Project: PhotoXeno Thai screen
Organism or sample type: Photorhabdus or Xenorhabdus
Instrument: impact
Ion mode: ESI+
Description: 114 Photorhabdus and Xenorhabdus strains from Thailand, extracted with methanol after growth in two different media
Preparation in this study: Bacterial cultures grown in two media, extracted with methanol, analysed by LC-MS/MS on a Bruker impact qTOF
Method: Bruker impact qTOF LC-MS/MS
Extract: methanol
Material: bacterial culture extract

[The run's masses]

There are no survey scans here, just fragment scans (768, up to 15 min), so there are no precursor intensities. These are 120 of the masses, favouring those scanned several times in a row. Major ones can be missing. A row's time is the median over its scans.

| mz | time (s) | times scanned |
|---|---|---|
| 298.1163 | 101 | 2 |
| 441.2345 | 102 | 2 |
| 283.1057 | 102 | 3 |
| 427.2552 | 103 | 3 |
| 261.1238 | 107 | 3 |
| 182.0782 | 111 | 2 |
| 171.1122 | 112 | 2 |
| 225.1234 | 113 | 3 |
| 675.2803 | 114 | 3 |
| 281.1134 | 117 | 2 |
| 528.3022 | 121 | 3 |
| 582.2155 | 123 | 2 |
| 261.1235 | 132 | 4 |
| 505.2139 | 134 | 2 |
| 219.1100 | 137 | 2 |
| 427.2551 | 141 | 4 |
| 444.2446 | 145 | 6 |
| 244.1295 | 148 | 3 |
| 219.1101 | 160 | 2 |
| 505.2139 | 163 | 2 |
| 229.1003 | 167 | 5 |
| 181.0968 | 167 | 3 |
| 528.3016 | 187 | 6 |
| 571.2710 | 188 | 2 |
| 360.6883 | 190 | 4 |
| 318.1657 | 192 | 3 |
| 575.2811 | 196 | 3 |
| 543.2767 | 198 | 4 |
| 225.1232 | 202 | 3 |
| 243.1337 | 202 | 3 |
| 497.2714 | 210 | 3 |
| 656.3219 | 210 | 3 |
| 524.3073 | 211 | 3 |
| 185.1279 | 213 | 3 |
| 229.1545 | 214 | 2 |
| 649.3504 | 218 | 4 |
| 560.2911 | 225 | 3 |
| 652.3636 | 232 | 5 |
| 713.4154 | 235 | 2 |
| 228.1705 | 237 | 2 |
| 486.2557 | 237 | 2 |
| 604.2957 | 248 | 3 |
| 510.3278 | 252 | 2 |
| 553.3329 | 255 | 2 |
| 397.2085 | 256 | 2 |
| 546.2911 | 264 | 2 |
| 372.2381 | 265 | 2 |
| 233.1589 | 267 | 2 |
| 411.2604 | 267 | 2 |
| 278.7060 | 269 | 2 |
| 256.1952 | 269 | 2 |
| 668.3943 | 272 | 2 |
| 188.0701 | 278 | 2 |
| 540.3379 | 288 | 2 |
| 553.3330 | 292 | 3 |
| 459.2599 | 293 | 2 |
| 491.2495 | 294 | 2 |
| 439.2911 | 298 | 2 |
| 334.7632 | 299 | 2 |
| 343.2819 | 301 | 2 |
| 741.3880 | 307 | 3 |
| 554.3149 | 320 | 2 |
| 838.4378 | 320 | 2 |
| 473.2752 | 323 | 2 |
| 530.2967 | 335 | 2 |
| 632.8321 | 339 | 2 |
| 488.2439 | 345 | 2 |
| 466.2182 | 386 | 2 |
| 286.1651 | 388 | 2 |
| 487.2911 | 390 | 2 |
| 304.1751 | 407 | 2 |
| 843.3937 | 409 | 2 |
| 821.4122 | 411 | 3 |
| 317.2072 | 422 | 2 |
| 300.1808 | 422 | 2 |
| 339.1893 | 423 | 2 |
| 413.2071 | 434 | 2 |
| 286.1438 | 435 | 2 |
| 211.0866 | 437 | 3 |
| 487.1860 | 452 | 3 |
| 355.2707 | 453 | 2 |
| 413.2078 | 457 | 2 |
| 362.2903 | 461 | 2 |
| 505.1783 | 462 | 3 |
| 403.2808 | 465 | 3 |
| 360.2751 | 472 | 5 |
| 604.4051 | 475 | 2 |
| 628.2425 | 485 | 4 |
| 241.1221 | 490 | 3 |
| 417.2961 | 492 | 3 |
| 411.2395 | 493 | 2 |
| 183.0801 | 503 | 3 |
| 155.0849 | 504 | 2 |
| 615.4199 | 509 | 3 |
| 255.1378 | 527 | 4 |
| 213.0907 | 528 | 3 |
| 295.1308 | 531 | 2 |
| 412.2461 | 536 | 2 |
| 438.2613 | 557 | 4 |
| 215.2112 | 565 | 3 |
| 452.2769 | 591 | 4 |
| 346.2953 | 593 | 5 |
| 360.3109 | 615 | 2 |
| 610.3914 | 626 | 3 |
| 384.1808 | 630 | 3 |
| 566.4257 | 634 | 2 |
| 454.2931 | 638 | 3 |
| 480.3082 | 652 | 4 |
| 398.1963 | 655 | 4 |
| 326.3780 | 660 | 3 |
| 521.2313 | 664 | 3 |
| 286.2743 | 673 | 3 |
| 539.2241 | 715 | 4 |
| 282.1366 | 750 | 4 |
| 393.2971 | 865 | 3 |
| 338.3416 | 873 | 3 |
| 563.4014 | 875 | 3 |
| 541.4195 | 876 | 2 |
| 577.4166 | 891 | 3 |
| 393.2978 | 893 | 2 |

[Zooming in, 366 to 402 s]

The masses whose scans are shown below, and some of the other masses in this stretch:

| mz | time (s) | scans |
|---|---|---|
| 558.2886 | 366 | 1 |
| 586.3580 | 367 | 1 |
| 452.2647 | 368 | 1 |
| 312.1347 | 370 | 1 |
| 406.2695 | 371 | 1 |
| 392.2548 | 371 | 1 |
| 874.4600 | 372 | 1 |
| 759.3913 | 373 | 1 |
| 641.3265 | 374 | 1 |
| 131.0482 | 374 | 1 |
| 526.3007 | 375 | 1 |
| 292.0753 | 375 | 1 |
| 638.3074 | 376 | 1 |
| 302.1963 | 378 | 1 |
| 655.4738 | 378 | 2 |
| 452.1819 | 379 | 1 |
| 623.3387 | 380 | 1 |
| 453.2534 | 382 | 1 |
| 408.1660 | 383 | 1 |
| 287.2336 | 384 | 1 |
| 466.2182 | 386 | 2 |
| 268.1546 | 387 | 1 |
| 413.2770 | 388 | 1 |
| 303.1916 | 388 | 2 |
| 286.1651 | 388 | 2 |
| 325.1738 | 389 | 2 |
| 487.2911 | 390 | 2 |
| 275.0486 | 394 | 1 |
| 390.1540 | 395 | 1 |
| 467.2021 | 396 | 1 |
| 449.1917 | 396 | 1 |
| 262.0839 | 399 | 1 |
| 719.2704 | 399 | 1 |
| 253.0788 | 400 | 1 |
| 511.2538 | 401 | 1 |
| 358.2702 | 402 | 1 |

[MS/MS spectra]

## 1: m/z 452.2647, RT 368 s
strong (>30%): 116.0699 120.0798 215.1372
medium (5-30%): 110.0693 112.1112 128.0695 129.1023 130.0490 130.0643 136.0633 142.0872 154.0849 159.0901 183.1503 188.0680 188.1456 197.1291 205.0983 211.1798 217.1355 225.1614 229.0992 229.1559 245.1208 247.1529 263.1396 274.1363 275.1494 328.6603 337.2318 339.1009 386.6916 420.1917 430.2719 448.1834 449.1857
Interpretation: By mass alone: 142.0872 C7H12NO2+, 116.0699 C5H10NO2+, 112.1112 C7H14N+.

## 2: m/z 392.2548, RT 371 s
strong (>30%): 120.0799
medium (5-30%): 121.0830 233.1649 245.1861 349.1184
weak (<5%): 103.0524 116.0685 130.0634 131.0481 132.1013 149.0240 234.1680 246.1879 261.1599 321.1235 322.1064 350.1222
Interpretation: [M+H]+ of C21H33N3O4; a weak lead is Phe-Ile-Leu, CCC(C)C(NC(=O)C(N)Cc1ccccc1)C(=O)NC(CC(C)C)C(=O)O or something close to it. Class: Polypeptides.
Assigned peaks:
  233.1649 C14H21N2O+

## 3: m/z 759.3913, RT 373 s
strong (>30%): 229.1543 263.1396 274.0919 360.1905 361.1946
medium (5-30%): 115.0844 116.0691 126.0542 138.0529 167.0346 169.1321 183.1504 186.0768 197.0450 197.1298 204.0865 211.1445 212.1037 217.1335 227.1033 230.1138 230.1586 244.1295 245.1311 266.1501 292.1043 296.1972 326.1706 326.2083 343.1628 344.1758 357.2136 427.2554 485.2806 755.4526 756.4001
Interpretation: By mass alone: 116.0691 C5H10NO2+, 115.0844 C5H11N2O+.

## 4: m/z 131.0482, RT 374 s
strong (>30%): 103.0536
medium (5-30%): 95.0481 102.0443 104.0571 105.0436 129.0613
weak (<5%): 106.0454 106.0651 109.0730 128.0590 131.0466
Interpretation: [M+H-H2O]+ of C9H8O2; best candidate, uncertain: Cinnamic acid, O=C(O)C=Cc1ccccc1.
Assigned peaks:
  103.0536 C8H7+ (CO lost)
  131.0466 C9H7O+ (precursor)
Possible structures for C9H8O2 [M+H-H2O]+ (probability):
  Cinnamic acid, O=C(O)C=Cc1ccccc1, p=68%
  something else, p=32%

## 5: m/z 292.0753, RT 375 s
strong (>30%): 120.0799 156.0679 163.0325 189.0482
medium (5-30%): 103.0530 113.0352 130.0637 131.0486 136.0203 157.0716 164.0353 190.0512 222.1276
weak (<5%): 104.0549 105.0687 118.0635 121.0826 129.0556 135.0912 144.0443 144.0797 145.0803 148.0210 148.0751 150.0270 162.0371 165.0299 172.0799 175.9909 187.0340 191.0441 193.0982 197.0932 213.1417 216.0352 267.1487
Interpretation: Mass differences fit C5H7NO3 to 163.0325. Candidate ion formulas, none certain: C13H14N3O3S+ 0.08.

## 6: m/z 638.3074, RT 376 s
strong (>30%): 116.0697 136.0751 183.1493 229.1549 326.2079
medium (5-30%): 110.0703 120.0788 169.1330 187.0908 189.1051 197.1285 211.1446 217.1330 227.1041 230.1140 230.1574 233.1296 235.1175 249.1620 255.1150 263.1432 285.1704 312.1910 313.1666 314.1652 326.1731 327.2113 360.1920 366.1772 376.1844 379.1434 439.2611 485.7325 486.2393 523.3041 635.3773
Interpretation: By mass alone: 116.0697 C5H10NO2+.

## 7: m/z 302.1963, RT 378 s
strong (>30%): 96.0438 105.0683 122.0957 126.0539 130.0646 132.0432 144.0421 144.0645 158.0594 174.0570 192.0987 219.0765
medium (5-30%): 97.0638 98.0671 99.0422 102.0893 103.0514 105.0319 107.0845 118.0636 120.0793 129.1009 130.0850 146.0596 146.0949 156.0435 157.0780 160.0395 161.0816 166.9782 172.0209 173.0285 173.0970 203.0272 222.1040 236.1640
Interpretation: Tentative composition C15H28NO5+. This scan alone may not settle the call.
Assigned peaks:
  96.0438 C5H6NO+
  97.0638 C6H9O+
  99.0422 C5H7O2+
  102.0893 C5H12NO+
  105.0319 C7H5O+
  105.0683 C8H9+
  107.0845 C8H11+
  118.0636 C8H8N+
  122.0957 C8H12N+
  126.0539 C6H8NO2+
  130.0646 C9H8N+
  130.0850 C6H12NO2+
  132.0432 C8H6NO+
  144.0421 C9H6NO+
  144.0645 C6H10NO3+
  146.0596 C9H8NO+
  146.0949 C10H12N+
  158.0594 C10H8NO+
  161.0816 C7H13O4+
  173.0970 C12H13O+
  236.1640 C14H22NO2+

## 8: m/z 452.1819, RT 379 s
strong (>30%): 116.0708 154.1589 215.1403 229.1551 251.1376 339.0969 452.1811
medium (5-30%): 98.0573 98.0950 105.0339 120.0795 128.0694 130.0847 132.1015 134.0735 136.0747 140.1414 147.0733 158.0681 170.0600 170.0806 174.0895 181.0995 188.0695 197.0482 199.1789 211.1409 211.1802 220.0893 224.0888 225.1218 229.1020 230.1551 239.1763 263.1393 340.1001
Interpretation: By mass alone: 154.1589 C10H20N+, 140.1414 C9H18N+, 116.0708 C5H10NO2+, 98.0950 C6H12N+. Candidate ion formulas, none certain: C21H30N3O6S+ 0.08.

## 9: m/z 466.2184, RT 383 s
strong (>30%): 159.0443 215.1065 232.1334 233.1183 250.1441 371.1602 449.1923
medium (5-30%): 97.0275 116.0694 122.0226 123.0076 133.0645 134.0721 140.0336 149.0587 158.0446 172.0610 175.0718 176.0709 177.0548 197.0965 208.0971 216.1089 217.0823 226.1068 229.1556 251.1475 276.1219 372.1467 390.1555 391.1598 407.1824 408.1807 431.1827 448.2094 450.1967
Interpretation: [M+NH4]+ of C22H28N2O8; a weak lead is CC(=O)NC1CC(=O)OC1C(O)C(=O)NC(CC(C)C)C1Cc2cccc(O)c2C(=O)O1 or something close to it.
Assigned peaks:
  97.0275 C5H5O2+
  116.0694 C5H10NO2+
  122.0226 C6H4NO2+
  133.0645 C9H9O+
  140.0336 C6H6NO3+
  149.0587 C9H9O2+
  158.0446 C6H8NO4+
  159.0443 C10H7O2+
  172.0610 C7H10NO4+
  175.0718 C6H11N2O4+
  176.0709 C10H10NO2+
  177.0548 C10H9O3+
  197.0965 C14H13O+
  208.0971 C11H14NO3+
  215.1065 C14H15O2+
  226.1068 C11H16NO4+
  232.1334 C14H18NO2+
  250.1441 C14H20NO3+
  276.1219 C15H18NO4+
  371.1602 C20H23N2O5+
  390.1555 C20H24NO7+ (C2H8N2O lost)
  407.1824 C20H27N2O7+ (C2H5NO lost)
  431.1827 C22H27N2O7+ (H2O + NH3 lost)
  448.2094 C22H30N3O7+ (H2O lost)
  449.1923 C22H29N2O8+ (NH3 lost)
Possible structures (probability):
  CC(=O)NC1CC(=O)OC1C(O)C(=O)NC(CC(C)C)C1Cc2cccc(O)c2C(=O)O1 as [M+NH4]+, p=38%
  CC(=O)NC(CC(N)=O)C(O)C(O)C(=O)NC(CC(C)C)C1Cc2cccc(O)c2C(=O)O1 as [M+H]+, p=14%
  something else, p=48%

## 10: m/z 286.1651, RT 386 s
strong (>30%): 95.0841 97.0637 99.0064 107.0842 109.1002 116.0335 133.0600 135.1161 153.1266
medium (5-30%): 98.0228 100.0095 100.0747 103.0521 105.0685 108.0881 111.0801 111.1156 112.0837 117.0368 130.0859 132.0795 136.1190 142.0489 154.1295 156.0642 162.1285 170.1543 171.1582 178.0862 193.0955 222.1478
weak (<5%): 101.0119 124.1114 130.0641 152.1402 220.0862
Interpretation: Tentative composition C14H24NO5+. This ion alone may not settle the call.
Assigned peaks:
  95.0841 C7H11+
  97.0637 C6H9O+
  98.0228 C4H4NO2+
  99.0064 C4H3O3+
  100.0747 C5H10NO+
  103.0521 C8H7+
  105.0685 C8H9+
  107.0842 C8H11+
  109.1002 C8H13+
  111.0801 C7H11O+
  111.1156 C8H15+
  116.0335 C4H6NO3+
  124.1114 C8H14N+
  130.0641 C9H8N+
  130.0859 C6H12NO2+
  132.0795 C9H10N+
  135.1161 C10H15+
  142.0489 C6H8NO3+
  153.1266 C10H17O+
  156.0642 C7H10NO3+
  162.1285 C11H16N+
  170.1543 C10H20NO+
  222.1478 C13H20NO2+ (CH2O2 + H2O lost)

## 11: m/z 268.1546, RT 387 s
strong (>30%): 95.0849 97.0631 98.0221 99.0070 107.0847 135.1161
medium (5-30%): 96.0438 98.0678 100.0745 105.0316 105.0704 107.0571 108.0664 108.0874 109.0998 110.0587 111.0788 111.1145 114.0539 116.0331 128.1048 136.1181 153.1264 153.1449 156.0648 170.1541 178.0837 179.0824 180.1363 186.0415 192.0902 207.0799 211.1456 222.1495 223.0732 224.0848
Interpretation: Mass differences fit CH2O2 to 222.1495. Candidate ion formulas, none certain: C14H22NO4+ 0.62; C11H26NO4S+ 0.22. Top candidate: [M+H]+ of C14H21NO4. If C14H22NO4+: fragments: 222.1495 C13H20NO2+, 180.1363 C11H18NO+, 179.0824 C14H11+, 178.0837 C10H12NO2+, 170.1541 C10H20NO+, 156.0648 C7H10NO3+, 153.1264 C10H17O+, 135.1161 C10H15+, 128.1048 C7H14NO+, 116.0331 C4H6NO3+, 114.0539 C5H8NO2+, 111.1145 C8H15+, 111.0788 C7H11O+, 110.0587 C6H8NO+, 109.0998 C8H13+, 108.0664 C3H10NO3+, 107.0847 C8H11+, 105.0704 C8H9+, 105.0316 C7H5O+, 100.0745 C5H10NO+, 99.0070 C4H3O3+, 98.0221 C4H4NO2+, 97.0631 C6H9O+, 96.0438 C5H6NO+, 95.0849 C7H11+.

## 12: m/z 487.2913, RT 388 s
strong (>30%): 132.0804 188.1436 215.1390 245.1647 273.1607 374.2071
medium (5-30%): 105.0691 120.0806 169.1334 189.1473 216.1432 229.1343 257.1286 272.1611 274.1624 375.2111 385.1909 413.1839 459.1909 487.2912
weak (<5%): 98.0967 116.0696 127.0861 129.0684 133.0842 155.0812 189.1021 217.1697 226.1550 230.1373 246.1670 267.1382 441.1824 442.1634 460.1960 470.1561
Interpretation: Ion C26H39N4O5+, likely [M+H]+ of C26H38N4O5; structure open.
Assigned peaks:
  105.0691 C8H9+
  132.0804 C9H10N+
  155.0812 C7H11N2O2+
  169.1334 C9H17N2O+
  188.1436 C13H18N+
  215.1390 C10H19N2O3+
  229.1343 C14H17N2O+
  245.1647 C15H21N2O+
  273.1607 C16H21N2O2+
  487.2912 C26H39N4O5+ (precursor)

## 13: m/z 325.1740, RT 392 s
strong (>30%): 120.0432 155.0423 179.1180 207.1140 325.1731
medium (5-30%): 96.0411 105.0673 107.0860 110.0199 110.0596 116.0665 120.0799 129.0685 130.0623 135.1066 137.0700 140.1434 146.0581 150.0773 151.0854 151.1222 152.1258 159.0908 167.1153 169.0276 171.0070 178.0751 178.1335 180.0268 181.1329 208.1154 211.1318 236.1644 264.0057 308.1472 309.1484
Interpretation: Ion C14H26N2NaO5+, likely [M+Na]+ of C14H26N2O5; structure open. This scan alone may not settle the call.
Assigned peaks:
  96.0411 C3H7NNaO+
  107.0860 C8H11+
  110.0199 C3H5NNaO2+
  110.0596 C6H8NO+
  120.0432 C7H6NO+
  130.0623 C7H9NNa+
  137.0700 C7H9N2O+
  140.1434 C9H18N+
  151.0854 C8H11N2O+
  151.1222 C9H15N2+
  159.0908 C10H11N2+
  179.1180 C10H15N2O+
  180.0268 C6H7NNaO4+
  181.1329 C10H17N2O+
  207.1140 C11H15N2O2+
  211.1318 C12H19O3+
  236.1644 C14H22NO2+
  308.1472 C14H23NNaO5+ (NH3 lost)
  325.1731 C14H26N2NaO5+ (precursor)
Possible structures for C14H26N2O5 [M+Na]+ (probability):
  3-hydroxydecanoyl asparagine, CCCCCCCC(O)CC(=O)NC(CC(N)=O)C(=O)O (in silico), p=11%
  something else, p=89%

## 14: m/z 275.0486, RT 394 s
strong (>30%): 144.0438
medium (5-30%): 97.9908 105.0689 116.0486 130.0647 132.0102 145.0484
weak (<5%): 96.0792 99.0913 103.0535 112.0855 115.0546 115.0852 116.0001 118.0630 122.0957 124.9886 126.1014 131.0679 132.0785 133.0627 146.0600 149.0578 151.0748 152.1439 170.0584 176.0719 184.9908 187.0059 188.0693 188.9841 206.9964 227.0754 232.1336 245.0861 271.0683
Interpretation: Ion C13H11N2O3S+, likely [M+H]+ of C13H10N2O3S; structure open. This scan alone may not settle the call.
Assigned peaks:
  103.0535 C8H7+
  116.0486 C8H6N+
  118.0630 C8H8N+
  130.0647 C9H8N+
  132.0102 C4H6NO2S+
  144.0438 C9H6NO+
Possible structures for C13H10N2O3S [M+H]+ (probability):
  Indolokine A4, O=C(C1=NC(C(=O)O)CS1)c1c[nH]c2ccccc12, p=12%
  something else, p=88%

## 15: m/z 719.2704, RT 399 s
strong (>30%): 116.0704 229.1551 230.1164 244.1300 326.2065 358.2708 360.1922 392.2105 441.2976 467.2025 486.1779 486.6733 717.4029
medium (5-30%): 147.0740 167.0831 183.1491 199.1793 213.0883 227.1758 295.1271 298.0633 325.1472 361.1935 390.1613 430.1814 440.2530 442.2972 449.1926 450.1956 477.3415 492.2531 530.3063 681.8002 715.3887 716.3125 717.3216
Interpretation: By mass alone: 147.0740 C5H11N2O3+, 116.0704 C5H10NO2+.

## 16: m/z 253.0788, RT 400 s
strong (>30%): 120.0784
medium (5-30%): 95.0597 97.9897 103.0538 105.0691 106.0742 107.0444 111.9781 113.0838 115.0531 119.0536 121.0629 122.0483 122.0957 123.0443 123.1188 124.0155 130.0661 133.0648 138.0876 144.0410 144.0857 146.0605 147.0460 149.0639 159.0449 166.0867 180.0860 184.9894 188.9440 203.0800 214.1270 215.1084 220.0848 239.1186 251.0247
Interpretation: Candidate ion formulas, none certain: C11H13N2O5+ 0.16.

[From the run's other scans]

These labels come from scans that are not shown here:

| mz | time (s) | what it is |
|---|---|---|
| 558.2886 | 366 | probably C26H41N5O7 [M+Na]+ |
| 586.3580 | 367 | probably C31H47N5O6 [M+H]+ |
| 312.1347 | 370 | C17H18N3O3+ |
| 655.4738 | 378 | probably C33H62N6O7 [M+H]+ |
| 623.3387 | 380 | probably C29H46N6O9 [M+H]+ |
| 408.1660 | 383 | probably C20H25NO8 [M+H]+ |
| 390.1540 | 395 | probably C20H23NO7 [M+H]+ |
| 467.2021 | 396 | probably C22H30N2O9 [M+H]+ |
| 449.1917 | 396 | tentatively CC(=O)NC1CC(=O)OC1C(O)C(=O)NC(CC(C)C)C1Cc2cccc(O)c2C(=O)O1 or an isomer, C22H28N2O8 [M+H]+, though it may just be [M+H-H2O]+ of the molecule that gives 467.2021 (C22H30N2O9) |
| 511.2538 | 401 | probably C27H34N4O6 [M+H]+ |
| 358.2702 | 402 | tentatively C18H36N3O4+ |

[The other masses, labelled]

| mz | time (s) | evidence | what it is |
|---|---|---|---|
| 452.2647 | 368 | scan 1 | unassigned |
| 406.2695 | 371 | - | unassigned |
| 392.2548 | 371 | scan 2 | tentatively Phe-Ile-Leu or an isomer, C21H33N3O4 [M+H]+ |
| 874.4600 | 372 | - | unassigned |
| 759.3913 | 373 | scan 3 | unassigned |
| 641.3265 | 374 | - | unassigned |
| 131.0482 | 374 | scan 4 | tentatively Cinnamic acid, C9H8O2 [M+H-H2O]+ |
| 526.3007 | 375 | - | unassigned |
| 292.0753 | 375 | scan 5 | unassigned |
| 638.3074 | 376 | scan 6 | unassigned |
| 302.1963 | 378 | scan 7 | tentatively C15H28NO5+ |
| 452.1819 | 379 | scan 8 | unassigned |
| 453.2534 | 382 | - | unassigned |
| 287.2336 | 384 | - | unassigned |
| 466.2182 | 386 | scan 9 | tentatively CC(=O)NC1CC(=O)OC1C(O)C(=O)NC(CC(C)C)C1Cc2cccc(O)c2C(=O)O1 or an isomer, C22H28N2O8 [M+NH4]+ |
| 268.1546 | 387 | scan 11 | unassigned |
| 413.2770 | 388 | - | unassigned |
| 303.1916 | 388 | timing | probably [M+H]+ of the molecule that gives 325.1738 (C14H26N2O5) |
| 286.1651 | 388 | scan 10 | tentatively C14H24NO5+ |
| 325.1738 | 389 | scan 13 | probably C14H26N2O5 [M+Na]+ |
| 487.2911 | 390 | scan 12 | probably C26H38N4O5 [M+H]+ |
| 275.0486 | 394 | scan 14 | probably C13H10N2O3S [M+H]+ |
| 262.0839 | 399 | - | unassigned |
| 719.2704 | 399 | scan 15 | unassigned |
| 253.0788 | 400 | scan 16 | unassigned |

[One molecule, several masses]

- At 389 s, 2 masses probably come from one molecule, C14H26N2O5: 325.1738 [M+Na]+ and 303.1916 [M+H]+.